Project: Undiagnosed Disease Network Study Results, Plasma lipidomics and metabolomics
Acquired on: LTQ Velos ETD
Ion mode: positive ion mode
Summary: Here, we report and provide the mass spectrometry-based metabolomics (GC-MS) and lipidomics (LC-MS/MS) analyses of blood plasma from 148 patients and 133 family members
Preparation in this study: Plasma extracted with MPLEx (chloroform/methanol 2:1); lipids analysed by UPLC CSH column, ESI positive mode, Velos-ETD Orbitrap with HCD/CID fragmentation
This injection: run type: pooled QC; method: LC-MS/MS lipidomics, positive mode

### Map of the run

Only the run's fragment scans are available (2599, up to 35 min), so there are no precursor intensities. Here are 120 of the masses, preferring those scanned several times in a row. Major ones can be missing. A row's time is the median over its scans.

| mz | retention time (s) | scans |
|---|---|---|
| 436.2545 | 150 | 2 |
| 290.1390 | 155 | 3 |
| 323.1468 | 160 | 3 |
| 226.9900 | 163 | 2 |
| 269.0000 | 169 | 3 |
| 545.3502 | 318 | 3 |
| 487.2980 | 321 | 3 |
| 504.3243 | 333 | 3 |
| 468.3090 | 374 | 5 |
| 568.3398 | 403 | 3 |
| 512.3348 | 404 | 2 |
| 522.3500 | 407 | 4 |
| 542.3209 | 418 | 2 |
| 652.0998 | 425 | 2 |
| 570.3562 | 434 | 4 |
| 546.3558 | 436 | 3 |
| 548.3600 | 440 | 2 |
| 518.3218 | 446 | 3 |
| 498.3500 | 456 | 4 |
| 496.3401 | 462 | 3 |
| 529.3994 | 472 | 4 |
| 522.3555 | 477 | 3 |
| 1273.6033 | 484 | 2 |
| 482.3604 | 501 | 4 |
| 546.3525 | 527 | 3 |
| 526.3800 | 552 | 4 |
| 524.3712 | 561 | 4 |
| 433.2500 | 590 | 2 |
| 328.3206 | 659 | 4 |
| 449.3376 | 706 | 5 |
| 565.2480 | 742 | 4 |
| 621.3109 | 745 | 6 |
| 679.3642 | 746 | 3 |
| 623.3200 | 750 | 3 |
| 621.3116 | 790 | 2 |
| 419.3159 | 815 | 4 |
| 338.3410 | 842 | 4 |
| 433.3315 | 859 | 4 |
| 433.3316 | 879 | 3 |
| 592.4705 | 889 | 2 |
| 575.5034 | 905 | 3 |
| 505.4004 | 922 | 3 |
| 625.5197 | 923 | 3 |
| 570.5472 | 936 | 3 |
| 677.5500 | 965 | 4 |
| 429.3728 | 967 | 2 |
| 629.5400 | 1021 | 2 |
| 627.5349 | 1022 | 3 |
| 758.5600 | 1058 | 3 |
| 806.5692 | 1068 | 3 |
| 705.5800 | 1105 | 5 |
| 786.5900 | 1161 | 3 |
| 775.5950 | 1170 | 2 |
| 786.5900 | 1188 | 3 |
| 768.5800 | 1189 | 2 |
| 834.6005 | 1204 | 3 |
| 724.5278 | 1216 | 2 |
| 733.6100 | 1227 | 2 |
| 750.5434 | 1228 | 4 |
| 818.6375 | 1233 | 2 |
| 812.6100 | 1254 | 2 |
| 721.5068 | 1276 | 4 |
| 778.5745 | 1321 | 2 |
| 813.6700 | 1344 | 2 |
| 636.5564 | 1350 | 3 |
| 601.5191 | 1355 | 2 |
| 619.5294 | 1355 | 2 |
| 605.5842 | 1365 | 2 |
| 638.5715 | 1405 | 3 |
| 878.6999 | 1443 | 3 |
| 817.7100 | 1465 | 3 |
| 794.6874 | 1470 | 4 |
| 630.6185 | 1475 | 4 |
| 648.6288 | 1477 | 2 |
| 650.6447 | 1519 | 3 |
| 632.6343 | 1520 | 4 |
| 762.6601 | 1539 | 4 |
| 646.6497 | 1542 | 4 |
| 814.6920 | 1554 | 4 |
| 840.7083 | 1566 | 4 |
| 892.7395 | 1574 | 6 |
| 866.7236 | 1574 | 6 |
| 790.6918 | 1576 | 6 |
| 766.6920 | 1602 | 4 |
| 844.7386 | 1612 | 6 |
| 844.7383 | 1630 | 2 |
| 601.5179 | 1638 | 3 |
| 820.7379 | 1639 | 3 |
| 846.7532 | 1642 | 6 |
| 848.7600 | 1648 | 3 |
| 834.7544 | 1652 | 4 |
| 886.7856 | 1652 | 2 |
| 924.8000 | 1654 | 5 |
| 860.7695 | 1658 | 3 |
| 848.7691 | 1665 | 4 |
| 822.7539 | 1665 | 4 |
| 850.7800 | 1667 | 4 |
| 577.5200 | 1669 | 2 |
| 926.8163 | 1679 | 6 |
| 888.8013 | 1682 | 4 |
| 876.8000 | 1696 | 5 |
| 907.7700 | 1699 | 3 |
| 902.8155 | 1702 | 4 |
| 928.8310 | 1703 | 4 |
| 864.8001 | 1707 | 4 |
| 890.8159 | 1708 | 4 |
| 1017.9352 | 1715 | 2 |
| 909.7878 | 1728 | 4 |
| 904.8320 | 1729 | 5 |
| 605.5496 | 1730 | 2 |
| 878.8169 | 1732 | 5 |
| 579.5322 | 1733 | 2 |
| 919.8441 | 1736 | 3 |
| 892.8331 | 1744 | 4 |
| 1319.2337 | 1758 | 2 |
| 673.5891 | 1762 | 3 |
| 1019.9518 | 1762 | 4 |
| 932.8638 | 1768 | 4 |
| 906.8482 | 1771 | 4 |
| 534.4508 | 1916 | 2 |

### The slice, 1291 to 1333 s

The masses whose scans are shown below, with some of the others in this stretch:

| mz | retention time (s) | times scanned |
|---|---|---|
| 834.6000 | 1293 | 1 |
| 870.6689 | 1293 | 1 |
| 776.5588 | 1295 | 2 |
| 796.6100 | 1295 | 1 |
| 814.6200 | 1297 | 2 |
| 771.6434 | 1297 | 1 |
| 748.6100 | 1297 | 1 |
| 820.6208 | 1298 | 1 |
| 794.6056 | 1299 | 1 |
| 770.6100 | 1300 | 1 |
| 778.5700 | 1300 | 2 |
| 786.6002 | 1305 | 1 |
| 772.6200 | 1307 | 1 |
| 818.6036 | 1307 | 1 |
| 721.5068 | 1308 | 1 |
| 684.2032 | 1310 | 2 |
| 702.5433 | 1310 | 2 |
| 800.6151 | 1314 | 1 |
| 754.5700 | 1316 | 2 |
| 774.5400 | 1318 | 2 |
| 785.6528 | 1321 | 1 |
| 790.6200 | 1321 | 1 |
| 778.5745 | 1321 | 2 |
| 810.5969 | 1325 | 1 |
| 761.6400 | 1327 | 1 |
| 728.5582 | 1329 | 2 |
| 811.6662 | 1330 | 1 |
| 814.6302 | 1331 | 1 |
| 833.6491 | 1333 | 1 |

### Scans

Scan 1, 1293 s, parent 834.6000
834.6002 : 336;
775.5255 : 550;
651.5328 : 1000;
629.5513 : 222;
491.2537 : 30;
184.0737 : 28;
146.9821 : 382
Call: Tentative composition C46H86NNaO8P+. Estimated probability 0.59. Class: Glycerophospholipids.
Peak formulas, by exact mass: 834.6002 precursor; 775.5255 C43H77NaO8P+ loss of C3H9N; 146.9821 C2H5NaO4P+

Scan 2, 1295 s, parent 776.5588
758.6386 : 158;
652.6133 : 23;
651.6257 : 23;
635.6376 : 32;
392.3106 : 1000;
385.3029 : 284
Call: Ion formula C45H79NO7P+; adduct and structure open. This scan alone may not settle the call.

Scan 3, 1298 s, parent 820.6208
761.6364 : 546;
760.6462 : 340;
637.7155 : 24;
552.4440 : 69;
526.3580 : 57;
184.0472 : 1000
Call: Tentative composition C48H87NO7P+.

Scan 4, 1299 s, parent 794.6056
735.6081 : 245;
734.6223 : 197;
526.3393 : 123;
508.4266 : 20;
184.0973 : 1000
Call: Likely formula C46H84NO7P ([M+H]+, ion C46H85NO7P+). Estimated probability 0.78. Class: Glycerophospholipids. This scan alone may not settle the call.
Peak formulas, by exact mass: 735.6081 C45H84O5P+ loss of CHNO2; 184.0973 C9H14NO3+

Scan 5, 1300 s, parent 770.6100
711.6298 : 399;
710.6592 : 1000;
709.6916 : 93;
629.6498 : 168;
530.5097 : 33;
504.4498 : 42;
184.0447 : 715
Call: Tentative composition C44H85NO7P+. This scan alone may not settle the call. Some main peaks are unassigned, so the spectrum may be mixed.

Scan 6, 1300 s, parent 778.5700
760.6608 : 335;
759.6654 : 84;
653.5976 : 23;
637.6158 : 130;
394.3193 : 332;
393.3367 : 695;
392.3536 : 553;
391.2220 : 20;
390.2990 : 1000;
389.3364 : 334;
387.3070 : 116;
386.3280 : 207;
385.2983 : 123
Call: Tentative composition C45H81NO7P+. This scan alone may not settle the call. Estimated probability 0.54.
Peak formulas, by exact mass: 393.3367 C25H45O3+; 392.3536 C25H46NO2+; 390.2990 C24H40NO3+; 386.3280 C22H44NO4+; 385.2983 C25H39NO2+•

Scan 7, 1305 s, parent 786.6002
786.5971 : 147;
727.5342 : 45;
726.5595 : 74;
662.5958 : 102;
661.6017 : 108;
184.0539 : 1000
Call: Tentative composition C44H85NO8P+.

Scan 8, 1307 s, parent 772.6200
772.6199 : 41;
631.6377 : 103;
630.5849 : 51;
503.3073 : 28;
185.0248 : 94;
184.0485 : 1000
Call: Tentative composition C44H87NO7P+.

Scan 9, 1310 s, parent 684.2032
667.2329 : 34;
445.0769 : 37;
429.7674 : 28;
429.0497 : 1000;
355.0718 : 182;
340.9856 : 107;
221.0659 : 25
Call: Reads as siloxane background ion. This scan alone may not settle the call. Estimated probability 0.93.

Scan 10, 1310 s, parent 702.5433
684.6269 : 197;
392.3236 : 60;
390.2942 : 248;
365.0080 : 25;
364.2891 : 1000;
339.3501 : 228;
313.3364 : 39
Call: Tentative composition C39H77NO7P+. Estimated probability 0.79. Class: Glycerophospholipids. This scan alone may not settle the call.

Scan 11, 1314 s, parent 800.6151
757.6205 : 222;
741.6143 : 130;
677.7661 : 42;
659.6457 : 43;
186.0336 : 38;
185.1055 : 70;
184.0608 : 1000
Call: Likely formula C45H86NO8P ([M+H]+, ion C45H87NO8P+). This scan alone may not settle the call. Estimated probability 0.76.
Peak formulas, by exact mass: 741.6143 C44H86O6P+ loss of CHNO2; 184.0608 C8H10NO4+

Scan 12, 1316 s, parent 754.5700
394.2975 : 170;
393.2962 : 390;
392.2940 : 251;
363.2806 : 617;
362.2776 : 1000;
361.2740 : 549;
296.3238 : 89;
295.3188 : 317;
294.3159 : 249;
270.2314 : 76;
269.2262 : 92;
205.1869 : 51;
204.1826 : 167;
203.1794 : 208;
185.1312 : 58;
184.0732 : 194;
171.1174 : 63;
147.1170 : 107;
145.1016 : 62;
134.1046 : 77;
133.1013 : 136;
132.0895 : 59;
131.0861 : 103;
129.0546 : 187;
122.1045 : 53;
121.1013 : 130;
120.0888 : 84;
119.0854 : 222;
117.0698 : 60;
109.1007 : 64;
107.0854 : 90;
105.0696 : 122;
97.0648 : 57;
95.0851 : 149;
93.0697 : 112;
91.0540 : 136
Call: Tentative composition C43H81NO7P+. This scan alone may not settle the call. Estimated probability 0.58.
Peak formulas, by exact mass: 361.2740 C23H37O3+; 294.3159 C20H40N+; 269.2262 C20H29+; 203.1794 C15H23+; 184.0732 C5H15NO4P+; 171.1174 C13H15+; 147.1170 C11H15+; 145.1016 C11H13+; 133.1013 C10H13+; 131.0861 C10H11+; 129.0546 C6H9O3+; 121.1013 C9H13+; 119.0854 C9H11+; 117.0698 C9H9+; 109.1007 C8H13+; 107.0854 C8H11+; 105.0696 C8H9+; 97.0648 C6H9O+; 95.0851 C7H11+; 93.0697 C7H9+; 91.0540 C7H7+

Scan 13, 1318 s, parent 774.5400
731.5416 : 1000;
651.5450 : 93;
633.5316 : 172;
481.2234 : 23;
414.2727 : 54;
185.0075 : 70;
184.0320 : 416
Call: Tentative composition C43H78NNaO7P+. This scan alone may not settle the call.

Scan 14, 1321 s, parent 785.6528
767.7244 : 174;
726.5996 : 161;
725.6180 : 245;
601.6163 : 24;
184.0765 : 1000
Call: Probably SM 40:2;O2, C45H89N2O6P, as [M+H]+. Estimated probability 0.84.
Peak formulas, by exact mass: 725.6180 C44H86O5P+ loss of CH4N2O; 184.0765 C12H10NO+

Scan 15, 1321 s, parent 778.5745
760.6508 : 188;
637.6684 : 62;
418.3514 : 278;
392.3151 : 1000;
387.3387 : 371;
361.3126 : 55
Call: Tentative composition C45H81NO7P+. This scan alone may not settle the call. Estimated probability 0.75.
Peak formulas, by exact mass: 392.3151 C24H42NO3+

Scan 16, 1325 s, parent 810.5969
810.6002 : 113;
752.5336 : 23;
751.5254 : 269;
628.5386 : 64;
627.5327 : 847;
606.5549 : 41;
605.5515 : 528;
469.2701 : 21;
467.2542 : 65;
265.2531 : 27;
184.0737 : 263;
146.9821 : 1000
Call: Ion formula C44H86NNaO8P+; adduct and structure open. This scan alone may not settle the call. Estimated probability 0.91.
Peak formulas, by exact mass: 810.6002 precursor; 751.5254 C41H77NaO8P+ loss of C3H9N; 605.5515 C39H73O4+; 467.2542 C23H41NaO6P+; 146.9821 C2H5NaO4P+

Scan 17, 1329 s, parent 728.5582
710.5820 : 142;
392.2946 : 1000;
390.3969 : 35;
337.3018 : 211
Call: Tentative composition C41H79NO7P+. Estimated probability 0.90. Class: Glycerophospholipids.

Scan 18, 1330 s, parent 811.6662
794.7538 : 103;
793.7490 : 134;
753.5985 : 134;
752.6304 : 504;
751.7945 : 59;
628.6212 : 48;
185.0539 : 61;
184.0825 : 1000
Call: Tentative composition C47H92N2O6P+. This scan alone may not settle the call.

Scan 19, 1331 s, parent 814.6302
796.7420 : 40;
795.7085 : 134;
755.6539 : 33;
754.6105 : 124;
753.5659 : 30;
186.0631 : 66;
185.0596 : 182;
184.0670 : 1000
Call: Ion formula C46H89NO8P+; adduct and structure open. This scan alone may not settle the call. Some main peaks are unassigned, so the spectrum may be mixed.

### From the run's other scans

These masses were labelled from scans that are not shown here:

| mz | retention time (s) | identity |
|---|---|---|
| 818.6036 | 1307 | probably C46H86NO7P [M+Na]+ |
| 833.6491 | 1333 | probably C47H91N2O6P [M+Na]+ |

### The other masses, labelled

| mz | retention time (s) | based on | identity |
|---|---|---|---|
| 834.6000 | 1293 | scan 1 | tentatively C46H86NNaO8P+ |
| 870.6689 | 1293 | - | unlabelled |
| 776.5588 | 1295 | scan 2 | probably C45H79NO7P+ |
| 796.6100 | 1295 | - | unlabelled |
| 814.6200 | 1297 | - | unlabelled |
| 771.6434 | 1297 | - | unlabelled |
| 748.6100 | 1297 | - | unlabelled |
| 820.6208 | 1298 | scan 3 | tentatively C48H87NO7P+ |
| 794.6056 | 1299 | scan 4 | probably C46H84NO7P [M+H]+ |
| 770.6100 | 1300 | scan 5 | tentatively C44H85NO7P+ (the spectrum may be mixed) |
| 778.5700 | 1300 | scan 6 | tentatively C45H81NO7P+ |
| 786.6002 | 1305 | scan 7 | tentatively C44H85NO8P+ |
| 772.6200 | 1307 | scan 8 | tentatively C44H87NO7P+ |
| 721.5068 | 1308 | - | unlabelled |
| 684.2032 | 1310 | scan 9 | probably a siloxane background ion |
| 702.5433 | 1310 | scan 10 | tentatively C39H77NO7P+ |
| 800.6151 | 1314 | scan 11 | probably C45H86NO8P [M+H]+ |
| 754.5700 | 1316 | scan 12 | tentatively C43H81NO7P+ |
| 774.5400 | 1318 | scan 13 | tentatively C43H78NNaO7P+ |
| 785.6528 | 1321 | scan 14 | likely SM 40:2;O2, C45H89N2O6P [M+H]+ |
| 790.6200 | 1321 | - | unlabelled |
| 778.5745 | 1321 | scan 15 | tentatively C45H81NO7P+ |
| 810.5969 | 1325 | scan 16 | probably C44H86NNaO8P+ |
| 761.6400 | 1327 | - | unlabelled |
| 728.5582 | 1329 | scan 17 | tentatively C41H79NO7P+ |
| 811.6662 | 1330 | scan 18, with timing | probably [M+H]+ of the molecule that gives 833.6491 (C47H91N2O6P) |
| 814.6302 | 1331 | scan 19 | probably C46H89NO8P+ (the spectrum may be mixed) |

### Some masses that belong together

- At 1333 s, 2 masses probably come from one molecule, C47H91N2O6P: 833.6491 [M+Na]+ and 811.6662 [M+H]+.